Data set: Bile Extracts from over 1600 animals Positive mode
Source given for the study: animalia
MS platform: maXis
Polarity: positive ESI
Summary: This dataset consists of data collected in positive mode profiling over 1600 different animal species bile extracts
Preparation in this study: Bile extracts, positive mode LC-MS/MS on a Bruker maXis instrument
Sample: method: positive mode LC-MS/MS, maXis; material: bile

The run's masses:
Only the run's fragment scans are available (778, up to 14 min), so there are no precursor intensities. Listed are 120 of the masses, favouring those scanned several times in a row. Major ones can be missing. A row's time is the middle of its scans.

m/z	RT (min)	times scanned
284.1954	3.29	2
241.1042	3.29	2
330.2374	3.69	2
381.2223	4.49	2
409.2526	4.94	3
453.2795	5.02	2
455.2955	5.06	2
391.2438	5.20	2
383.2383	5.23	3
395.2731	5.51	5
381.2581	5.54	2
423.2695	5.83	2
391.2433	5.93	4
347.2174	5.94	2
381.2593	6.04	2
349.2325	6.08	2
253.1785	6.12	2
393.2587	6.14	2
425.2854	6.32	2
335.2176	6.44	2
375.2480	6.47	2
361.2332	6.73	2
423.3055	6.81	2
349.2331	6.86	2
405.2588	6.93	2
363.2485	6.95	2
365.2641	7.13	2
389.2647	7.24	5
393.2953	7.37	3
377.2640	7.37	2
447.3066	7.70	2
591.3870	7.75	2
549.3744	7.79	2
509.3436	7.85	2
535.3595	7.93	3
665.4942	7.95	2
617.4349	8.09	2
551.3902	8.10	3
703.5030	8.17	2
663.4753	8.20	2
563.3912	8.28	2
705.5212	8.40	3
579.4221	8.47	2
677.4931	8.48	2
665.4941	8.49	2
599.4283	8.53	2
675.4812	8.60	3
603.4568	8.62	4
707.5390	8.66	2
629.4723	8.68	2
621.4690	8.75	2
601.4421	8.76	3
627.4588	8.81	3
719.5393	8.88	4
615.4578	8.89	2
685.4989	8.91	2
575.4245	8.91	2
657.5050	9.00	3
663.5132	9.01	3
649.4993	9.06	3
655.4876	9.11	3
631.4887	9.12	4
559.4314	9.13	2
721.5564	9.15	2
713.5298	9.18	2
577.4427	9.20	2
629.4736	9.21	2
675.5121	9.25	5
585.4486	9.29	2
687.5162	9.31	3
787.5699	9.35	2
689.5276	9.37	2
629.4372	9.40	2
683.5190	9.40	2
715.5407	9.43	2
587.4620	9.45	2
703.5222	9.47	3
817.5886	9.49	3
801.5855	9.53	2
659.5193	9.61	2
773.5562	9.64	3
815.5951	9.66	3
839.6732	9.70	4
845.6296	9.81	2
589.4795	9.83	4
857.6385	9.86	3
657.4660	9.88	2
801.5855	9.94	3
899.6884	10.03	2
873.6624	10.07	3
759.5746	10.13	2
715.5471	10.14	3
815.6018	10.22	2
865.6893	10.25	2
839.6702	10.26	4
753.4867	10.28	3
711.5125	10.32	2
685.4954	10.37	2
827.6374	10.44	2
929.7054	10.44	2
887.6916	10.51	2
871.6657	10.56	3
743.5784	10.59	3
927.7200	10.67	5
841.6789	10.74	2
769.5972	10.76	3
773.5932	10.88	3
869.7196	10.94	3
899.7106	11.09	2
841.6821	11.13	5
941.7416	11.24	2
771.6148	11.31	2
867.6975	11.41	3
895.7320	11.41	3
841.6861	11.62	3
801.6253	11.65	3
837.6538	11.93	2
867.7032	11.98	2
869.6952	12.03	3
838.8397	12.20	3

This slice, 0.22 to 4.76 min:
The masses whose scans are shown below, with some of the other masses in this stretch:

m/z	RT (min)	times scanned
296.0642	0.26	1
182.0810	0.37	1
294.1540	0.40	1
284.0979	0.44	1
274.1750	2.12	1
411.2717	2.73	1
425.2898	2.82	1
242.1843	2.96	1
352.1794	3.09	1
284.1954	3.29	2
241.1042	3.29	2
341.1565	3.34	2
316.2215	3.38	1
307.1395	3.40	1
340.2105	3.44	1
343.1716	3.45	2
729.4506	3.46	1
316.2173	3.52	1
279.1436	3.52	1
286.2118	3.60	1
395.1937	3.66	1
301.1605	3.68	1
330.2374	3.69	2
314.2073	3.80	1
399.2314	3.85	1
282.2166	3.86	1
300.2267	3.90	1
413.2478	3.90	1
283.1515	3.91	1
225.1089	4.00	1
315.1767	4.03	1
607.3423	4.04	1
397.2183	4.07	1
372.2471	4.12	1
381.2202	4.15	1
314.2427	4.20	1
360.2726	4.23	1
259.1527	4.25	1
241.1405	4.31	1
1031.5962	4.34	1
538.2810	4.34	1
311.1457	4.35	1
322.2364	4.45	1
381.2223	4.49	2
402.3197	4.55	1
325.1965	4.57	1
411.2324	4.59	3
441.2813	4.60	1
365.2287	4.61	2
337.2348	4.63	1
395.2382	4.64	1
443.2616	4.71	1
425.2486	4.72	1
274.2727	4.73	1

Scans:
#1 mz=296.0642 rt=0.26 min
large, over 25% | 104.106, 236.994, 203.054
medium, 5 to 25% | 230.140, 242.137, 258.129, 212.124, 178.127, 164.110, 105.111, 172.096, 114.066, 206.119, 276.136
[M+K]+ of C8H20NO6P, probably Glycero-3-phosphocholine, C[N+](C)(C)CCOP(=O)([O-])OCC(O)CO. This scan alone may not settle the call.
Candidates for C8H20NO6P [M+K]+, with the chance of each: Glycero-3-phosphocholine, C[N+](C)(C)CCOP(=O)([O-])OCC(O)CO, p=0.80; other, p=0.20
Peak formulas, by exact mass: 104.106 C5H14NO+ choline; 172.096 C8H14NO3+; 236.994 C5H11KO6P+ (*CCOP(=O)([O-])OCC(O)CO)

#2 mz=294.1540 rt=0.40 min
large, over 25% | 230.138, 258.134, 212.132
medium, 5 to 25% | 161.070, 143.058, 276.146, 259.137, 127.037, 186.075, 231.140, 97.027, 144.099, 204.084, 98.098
C12H24NO7+; most likely C12H23NO7 as [M+H]+. No structure assigned.
Peak formulas, by exact mass: 97.027 C5H5O2+; 127.037 C6H7O3+; 204.084 C8H14NO5+ loss of C4H10O2; 230.138 C11H20NO4+ loss of CH2O2 + H2O; 258.134 C12H20NO5+ loss of 2 H2O; 276.146 C12H22NO6+ loss of H2O

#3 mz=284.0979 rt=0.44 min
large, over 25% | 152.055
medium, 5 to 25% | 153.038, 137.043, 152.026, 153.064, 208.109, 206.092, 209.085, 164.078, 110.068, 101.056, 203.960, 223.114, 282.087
C10H14N5O5+; most likely C10H13N5O5 as [M+H]+. No structure assigned.
Candidates for C10H13N5O5 [M+H]+, with the chance of each: Guanosine, Nc1nc2c(ncn2C2OC(CO)C(O)C2O)c(=O)[nH]1, p=0.10; Nc1c2ncn(C3OC(CO)C(O)C3O)c2nc[n+]1[O-], p=0.05; other, p=0.85
Peak formulas, by exact mass: 137.043 C4H9O5+; 152.055 C4H10NO5+

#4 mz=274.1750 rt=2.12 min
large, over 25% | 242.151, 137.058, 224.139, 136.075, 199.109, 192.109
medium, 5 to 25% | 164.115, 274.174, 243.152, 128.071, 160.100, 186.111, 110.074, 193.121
Candidate ion formulas, none certain: C12H24N3O4+, score 0.25.

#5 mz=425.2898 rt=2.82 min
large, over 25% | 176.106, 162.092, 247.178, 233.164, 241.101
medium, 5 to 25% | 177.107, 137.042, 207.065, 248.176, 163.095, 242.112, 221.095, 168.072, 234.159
C25H37N4O2+; most likely C25H36N4O2 as [M+H]+. No structure assigned. Likely class: Benzene and substituted derivatives. This scan alone may not settle the call.
Candidates for C25H36N4O2 [M+H]+, with the chance of each: O=C(Cc1ccccc1)NCCCNCCCCNCCCNC(=O)c1ccccc1 (in silico), p=0.12; other, p=0.88
Peak formulas, by exact mass: 162.092 C10H12NO+; 176.106 C11H14NO+; 207.065 C12H7N4+; 221.095 C16H13O+; 233.164 C14H21N2O+; 234.159 C13H20N3O+; 247.178 C15H23N2O+; 248.176 C14H22N3O+

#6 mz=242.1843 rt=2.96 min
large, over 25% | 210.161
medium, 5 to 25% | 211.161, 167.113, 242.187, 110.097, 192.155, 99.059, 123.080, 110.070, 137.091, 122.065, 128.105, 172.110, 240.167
Unassigned.

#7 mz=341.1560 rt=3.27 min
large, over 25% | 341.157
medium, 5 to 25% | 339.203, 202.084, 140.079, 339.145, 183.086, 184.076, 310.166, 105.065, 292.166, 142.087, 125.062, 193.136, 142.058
Fragments with one fitting formula: 142.087 C7H12NO2+.

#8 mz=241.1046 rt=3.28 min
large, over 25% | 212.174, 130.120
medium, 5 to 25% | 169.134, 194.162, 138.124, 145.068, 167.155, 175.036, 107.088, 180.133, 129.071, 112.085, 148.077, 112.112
Unknown.

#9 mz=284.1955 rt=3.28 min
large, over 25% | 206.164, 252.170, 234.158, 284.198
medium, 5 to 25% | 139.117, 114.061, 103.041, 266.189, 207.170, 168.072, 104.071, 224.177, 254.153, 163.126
The ion is C14H26N3O3+. This scan alone may not settle the call.
Peak formulas, by exact mass: 104.071 C4H10NO2+; 206.164 C12H20N3+ loss of C2H6O3; 234.158 C13H20N3O+; 252.170 C13H22N3O2+ loss of CH4O; 284.198 C14H26N3O3+ precursor

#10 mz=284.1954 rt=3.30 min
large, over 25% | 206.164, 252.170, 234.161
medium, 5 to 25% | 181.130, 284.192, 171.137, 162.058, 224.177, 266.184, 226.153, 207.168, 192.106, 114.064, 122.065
The ion is C14H26N3O3+. This scan alone may not settle the call.
Peak formulas, by exact mass: 171.137 C10H19O2+; 206.164 C12H20N3+ loss of C2H6O3; 224.177 C12H22N3O+ loss of C2H4O2; 226.153 C11H20N3O2+ loss of C3H6O; 234.161 C13H20N3O+; 252.170 C13H22N3O2+ loss of CH4O; 266.184 C14H24N3O2+ loss of H2O

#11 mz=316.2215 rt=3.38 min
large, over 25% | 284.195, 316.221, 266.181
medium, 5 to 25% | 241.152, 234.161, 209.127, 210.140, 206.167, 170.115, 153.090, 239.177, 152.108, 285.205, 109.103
Precursor loses CH4O to 284.195. Fragments with one fitting formula: 152.108 C9H14NO+. Candidate ion formulas, none certain: C15H30N3O4+, score 0.25.

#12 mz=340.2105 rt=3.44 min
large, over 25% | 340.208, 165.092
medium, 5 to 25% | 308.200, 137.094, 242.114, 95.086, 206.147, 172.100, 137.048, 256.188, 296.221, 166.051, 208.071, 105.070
Precursor loses CO2 to 296.221. Fragments with one fitting formula: 95.086 C7H11+.

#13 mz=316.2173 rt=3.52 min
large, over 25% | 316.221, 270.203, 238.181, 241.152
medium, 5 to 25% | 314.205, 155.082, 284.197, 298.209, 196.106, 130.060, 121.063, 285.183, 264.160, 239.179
Precursor loses H2O to 298.209.

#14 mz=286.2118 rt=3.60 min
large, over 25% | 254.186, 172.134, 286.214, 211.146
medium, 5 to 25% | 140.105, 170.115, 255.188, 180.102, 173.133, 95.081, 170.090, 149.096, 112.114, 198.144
Precursor loses CH4O to 254.186.

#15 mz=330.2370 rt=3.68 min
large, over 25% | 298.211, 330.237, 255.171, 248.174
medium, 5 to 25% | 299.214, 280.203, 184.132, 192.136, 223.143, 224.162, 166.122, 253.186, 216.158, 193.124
C16H32N3O4+; most likely C16H31N3O4 as [M+H]+. No structure assigned. This scan alone may not settle the call.
Candidates for C16H31N3O4 [M+H]+, with the chance of each: Val-Val-Ile, CCC(C)C(NC(=O)C(NC(=O)C(N)C(C)C)C(C)C)C(=O)O, p=0.20; Val-Ile-Val, CCC(C)C(NC(=O)C(N)C(C)C)C(=O)NC(C(=O)O)C(C)C, p=0.07; Val-Val-Leu, CC(C)CC(NC(=O)C(NC(=O)C(N)C(C)C)C(C)C)C(=O)O, p=0.05; other, p=0.68
Peak formulas, by exact mass: 166.122 C10H16NO+; 184.132 C10H18NO2+; 216.158 C11H22NO3+; 224.162 C13H22NO2+; 248.174 C14H22N3O+; 255.171 C13H23N2O3+ loss of C3H9NO; 280.203 C15H26N3O2+; 298.211 C15H28N3O3+ loss of CH4O; 330.237 C16H32N3O4+ precursor

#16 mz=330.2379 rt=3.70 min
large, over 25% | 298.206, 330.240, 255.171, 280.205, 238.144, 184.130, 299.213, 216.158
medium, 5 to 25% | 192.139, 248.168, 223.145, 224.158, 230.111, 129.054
The ion is C16H32N3O4+. This scan alone may not settle the call.

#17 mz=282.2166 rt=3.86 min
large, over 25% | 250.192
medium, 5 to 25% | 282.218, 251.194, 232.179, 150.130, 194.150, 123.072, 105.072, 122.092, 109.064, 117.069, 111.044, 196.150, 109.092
Precursor loses CH4O to 250.192. Candidate ion formulas, none certain: C15H28N3O2+, score 0.09.

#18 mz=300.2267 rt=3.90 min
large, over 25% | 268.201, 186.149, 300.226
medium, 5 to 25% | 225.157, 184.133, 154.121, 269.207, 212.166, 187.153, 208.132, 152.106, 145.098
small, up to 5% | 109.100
Precursor loses CH4O to 268.201. Candidate ion formulas, none certain: C15H30N3O3+, score 0.28.

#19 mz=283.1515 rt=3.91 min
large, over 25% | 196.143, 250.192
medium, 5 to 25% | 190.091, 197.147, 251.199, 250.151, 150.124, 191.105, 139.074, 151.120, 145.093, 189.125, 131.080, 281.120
Fragments with one fitting formula: 131.080 C5H11N2O2+.

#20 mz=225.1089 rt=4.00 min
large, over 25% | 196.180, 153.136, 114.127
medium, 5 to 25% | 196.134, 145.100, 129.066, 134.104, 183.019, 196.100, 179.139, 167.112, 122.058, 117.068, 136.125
Unassigned.

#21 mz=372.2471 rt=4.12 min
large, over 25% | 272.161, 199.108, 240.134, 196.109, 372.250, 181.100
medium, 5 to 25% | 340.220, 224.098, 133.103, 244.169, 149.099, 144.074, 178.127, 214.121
Precursor loses CH4O to 340.220. Candidate ion formulas, none certain: C18H34N3O5+, score 0.12.

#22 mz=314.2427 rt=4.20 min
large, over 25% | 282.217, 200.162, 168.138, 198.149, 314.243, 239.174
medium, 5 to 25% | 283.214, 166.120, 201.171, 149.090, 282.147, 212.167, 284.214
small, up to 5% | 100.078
Precursor loses CH4O to 282.217. Candidate ion formulas, none certain: C16H32N3O3+, score 0.32.

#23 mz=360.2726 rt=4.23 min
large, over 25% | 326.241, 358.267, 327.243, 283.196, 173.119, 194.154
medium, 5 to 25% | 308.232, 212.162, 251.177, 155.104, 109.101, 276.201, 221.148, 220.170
Fragments with one fitting formula: 109.101 C8H13+.

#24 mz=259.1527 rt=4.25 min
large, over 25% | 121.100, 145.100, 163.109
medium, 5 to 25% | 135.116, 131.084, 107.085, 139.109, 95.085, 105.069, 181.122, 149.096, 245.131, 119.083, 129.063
C13H23O5+; most likely C13H22O5 as [M+H]+. No structure assigned.
Peak formulas, by exact mass: 95.085 C7H11+; 105.069 C8H9+; 107.085 C8H11+; 121.100 C9H13+; 131.084 C10H11+; 135.116 C10H15+; 145.100 C11H13+; 149.096 C10H13O+; 181.122 C11H17O2+ loss of C2H6O3

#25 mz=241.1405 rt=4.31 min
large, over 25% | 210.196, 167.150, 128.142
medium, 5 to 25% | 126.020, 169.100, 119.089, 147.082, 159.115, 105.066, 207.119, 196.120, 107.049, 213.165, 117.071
Ion formula probably C13H21O4+. This scan alone may not settle the call. Some main peaks are unassigned, so the spectrum may be mixed.

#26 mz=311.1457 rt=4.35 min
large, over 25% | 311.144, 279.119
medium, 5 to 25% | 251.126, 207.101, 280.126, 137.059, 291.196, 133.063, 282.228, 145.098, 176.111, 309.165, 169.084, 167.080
Precursor loses CH4O to 279.119, C2H4O2 to 251.126.

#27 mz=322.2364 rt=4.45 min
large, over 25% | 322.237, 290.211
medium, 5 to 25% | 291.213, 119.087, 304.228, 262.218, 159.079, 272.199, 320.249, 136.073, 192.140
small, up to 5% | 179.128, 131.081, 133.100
Ion formula probably C19H32NO3+.
Peak formulas, by exact mass: 133.100 C10H13+; 159.079 C11H11O+; 262.218 C17H28NO+ loss of C2H4O2; 272.199 C18H26NO+; 290.211 C18H28NO2+ loss of CH4O; 304.228 C19H30NO2+ loss of H2O; 322.237 C19H32NO3+ precursor

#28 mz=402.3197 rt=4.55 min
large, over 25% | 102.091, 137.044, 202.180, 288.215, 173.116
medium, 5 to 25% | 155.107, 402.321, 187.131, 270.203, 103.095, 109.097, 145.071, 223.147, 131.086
Ion formula probably C22H44NO5+.
Peak formulas, by exact mass: 102.091 C5H12NO+; 131.086 C10H11+; 137.044 C4H9O5+; 155.107 C9H15O2+; 173.116 C9H17O3+; 187.131 C10H19O3+; 202.180 C11H24NO2+; 288.215 C15H30NO4+; 402.321 C22H44NO5+ precursor

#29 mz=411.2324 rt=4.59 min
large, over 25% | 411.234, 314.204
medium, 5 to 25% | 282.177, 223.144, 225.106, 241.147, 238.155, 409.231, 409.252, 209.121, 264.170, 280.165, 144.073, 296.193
Not annotated.

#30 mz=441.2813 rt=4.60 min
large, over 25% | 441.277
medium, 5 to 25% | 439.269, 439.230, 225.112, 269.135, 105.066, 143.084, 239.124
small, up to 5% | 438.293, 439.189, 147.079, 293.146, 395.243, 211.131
Precursor loses C2H6O to 395.243.

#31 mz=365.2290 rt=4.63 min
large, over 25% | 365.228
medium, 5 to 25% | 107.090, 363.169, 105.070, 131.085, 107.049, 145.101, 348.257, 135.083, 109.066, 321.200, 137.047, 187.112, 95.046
Ion formula probably C21H33O5+. This scan alone may not settle the call.

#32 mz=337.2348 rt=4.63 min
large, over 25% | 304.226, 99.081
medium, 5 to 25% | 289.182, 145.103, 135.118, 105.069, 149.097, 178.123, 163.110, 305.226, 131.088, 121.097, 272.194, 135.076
No confident match or formula.

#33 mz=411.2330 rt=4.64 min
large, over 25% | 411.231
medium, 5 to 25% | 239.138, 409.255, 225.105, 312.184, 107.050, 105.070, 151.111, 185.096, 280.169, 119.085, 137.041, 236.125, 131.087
Fragments with one fitting formula: 105.070 C8H9+.

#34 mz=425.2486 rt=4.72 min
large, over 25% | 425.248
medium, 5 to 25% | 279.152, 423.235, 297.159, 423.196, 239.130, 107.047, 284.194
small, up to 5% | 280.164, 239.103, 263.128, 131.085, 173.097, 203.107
Unassigned.

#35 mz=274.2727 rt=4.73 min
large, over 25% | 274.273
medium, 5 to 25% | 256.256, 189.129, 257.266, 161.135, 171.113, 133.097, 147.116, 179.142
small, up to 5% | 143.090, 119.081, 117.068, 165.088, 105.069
Ion formula probably C16H36NO2+. This scan alone may not settle the call.

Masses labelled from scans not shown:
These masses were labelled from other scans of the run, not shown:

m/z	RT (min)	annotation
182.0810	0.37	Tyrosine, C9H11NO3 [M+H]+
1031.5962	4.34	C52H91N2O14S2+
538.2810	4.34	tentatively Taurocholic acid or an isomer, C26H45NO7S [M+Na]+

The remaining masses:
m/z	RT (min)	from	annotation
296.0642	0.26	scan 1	likely Glycero-3-phosphocholine, C8H20NO6P [M+K]+
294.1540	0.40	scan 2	probably C12H23NO7 [M+H]+
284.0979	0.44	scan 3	probably C10H13N5O5 [M+H]+
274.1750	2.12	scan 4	unknown
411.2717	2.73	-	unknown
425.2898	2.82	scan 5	probably C25H36N4O2 [M+H]+
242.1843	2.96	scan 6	unknown
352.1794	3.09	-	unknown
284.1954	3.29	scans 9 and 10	probably C14H26N3O3+
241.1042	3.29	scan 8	unknown
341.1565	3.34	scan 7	unknown
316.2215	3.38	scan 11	unknown
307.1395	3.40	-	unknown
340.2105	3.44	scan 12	unknown
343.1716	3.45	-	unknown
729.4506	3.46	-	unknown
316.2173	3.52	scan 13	unknown
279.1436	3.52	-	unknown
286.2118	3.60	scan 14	unknown
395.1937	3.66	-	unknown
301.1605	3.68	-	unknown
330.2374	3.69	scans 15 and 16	probably C16H31N3O4 [M+H]+
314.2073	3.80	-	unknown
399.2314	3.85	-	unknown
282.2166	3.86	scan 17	unknown
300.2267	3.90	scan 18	unknown
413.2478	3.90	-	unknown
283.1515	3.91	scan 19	unknown
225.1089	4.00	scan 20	unknown
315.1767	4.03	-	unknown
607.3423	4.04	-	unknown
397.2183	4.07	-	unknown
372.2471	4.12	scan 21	unknown
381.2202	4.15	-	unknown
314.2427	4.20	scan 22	unknown
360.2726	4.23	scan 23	unknown
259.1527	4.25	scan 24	probably C13H22O5 [M+H]+
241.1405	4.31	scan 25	tentatively C13H21O4+ (the spectrum may be mixed)
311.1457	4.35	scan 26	unknown
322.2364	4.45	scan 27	tentatively C19H32NO3+
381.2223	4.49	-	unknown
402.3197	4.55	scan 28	tentatively C22H44NO5+
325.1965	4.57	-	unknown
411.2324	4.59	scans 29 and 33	unknown
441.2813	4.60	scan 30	unknown
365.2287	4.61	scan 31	tentatively C21H33O5+
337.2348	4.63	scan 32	unknown
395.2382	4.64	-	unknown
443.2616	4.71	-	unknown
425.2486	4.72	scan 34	unknown
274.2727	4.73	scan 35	tentatively C16H36NO2+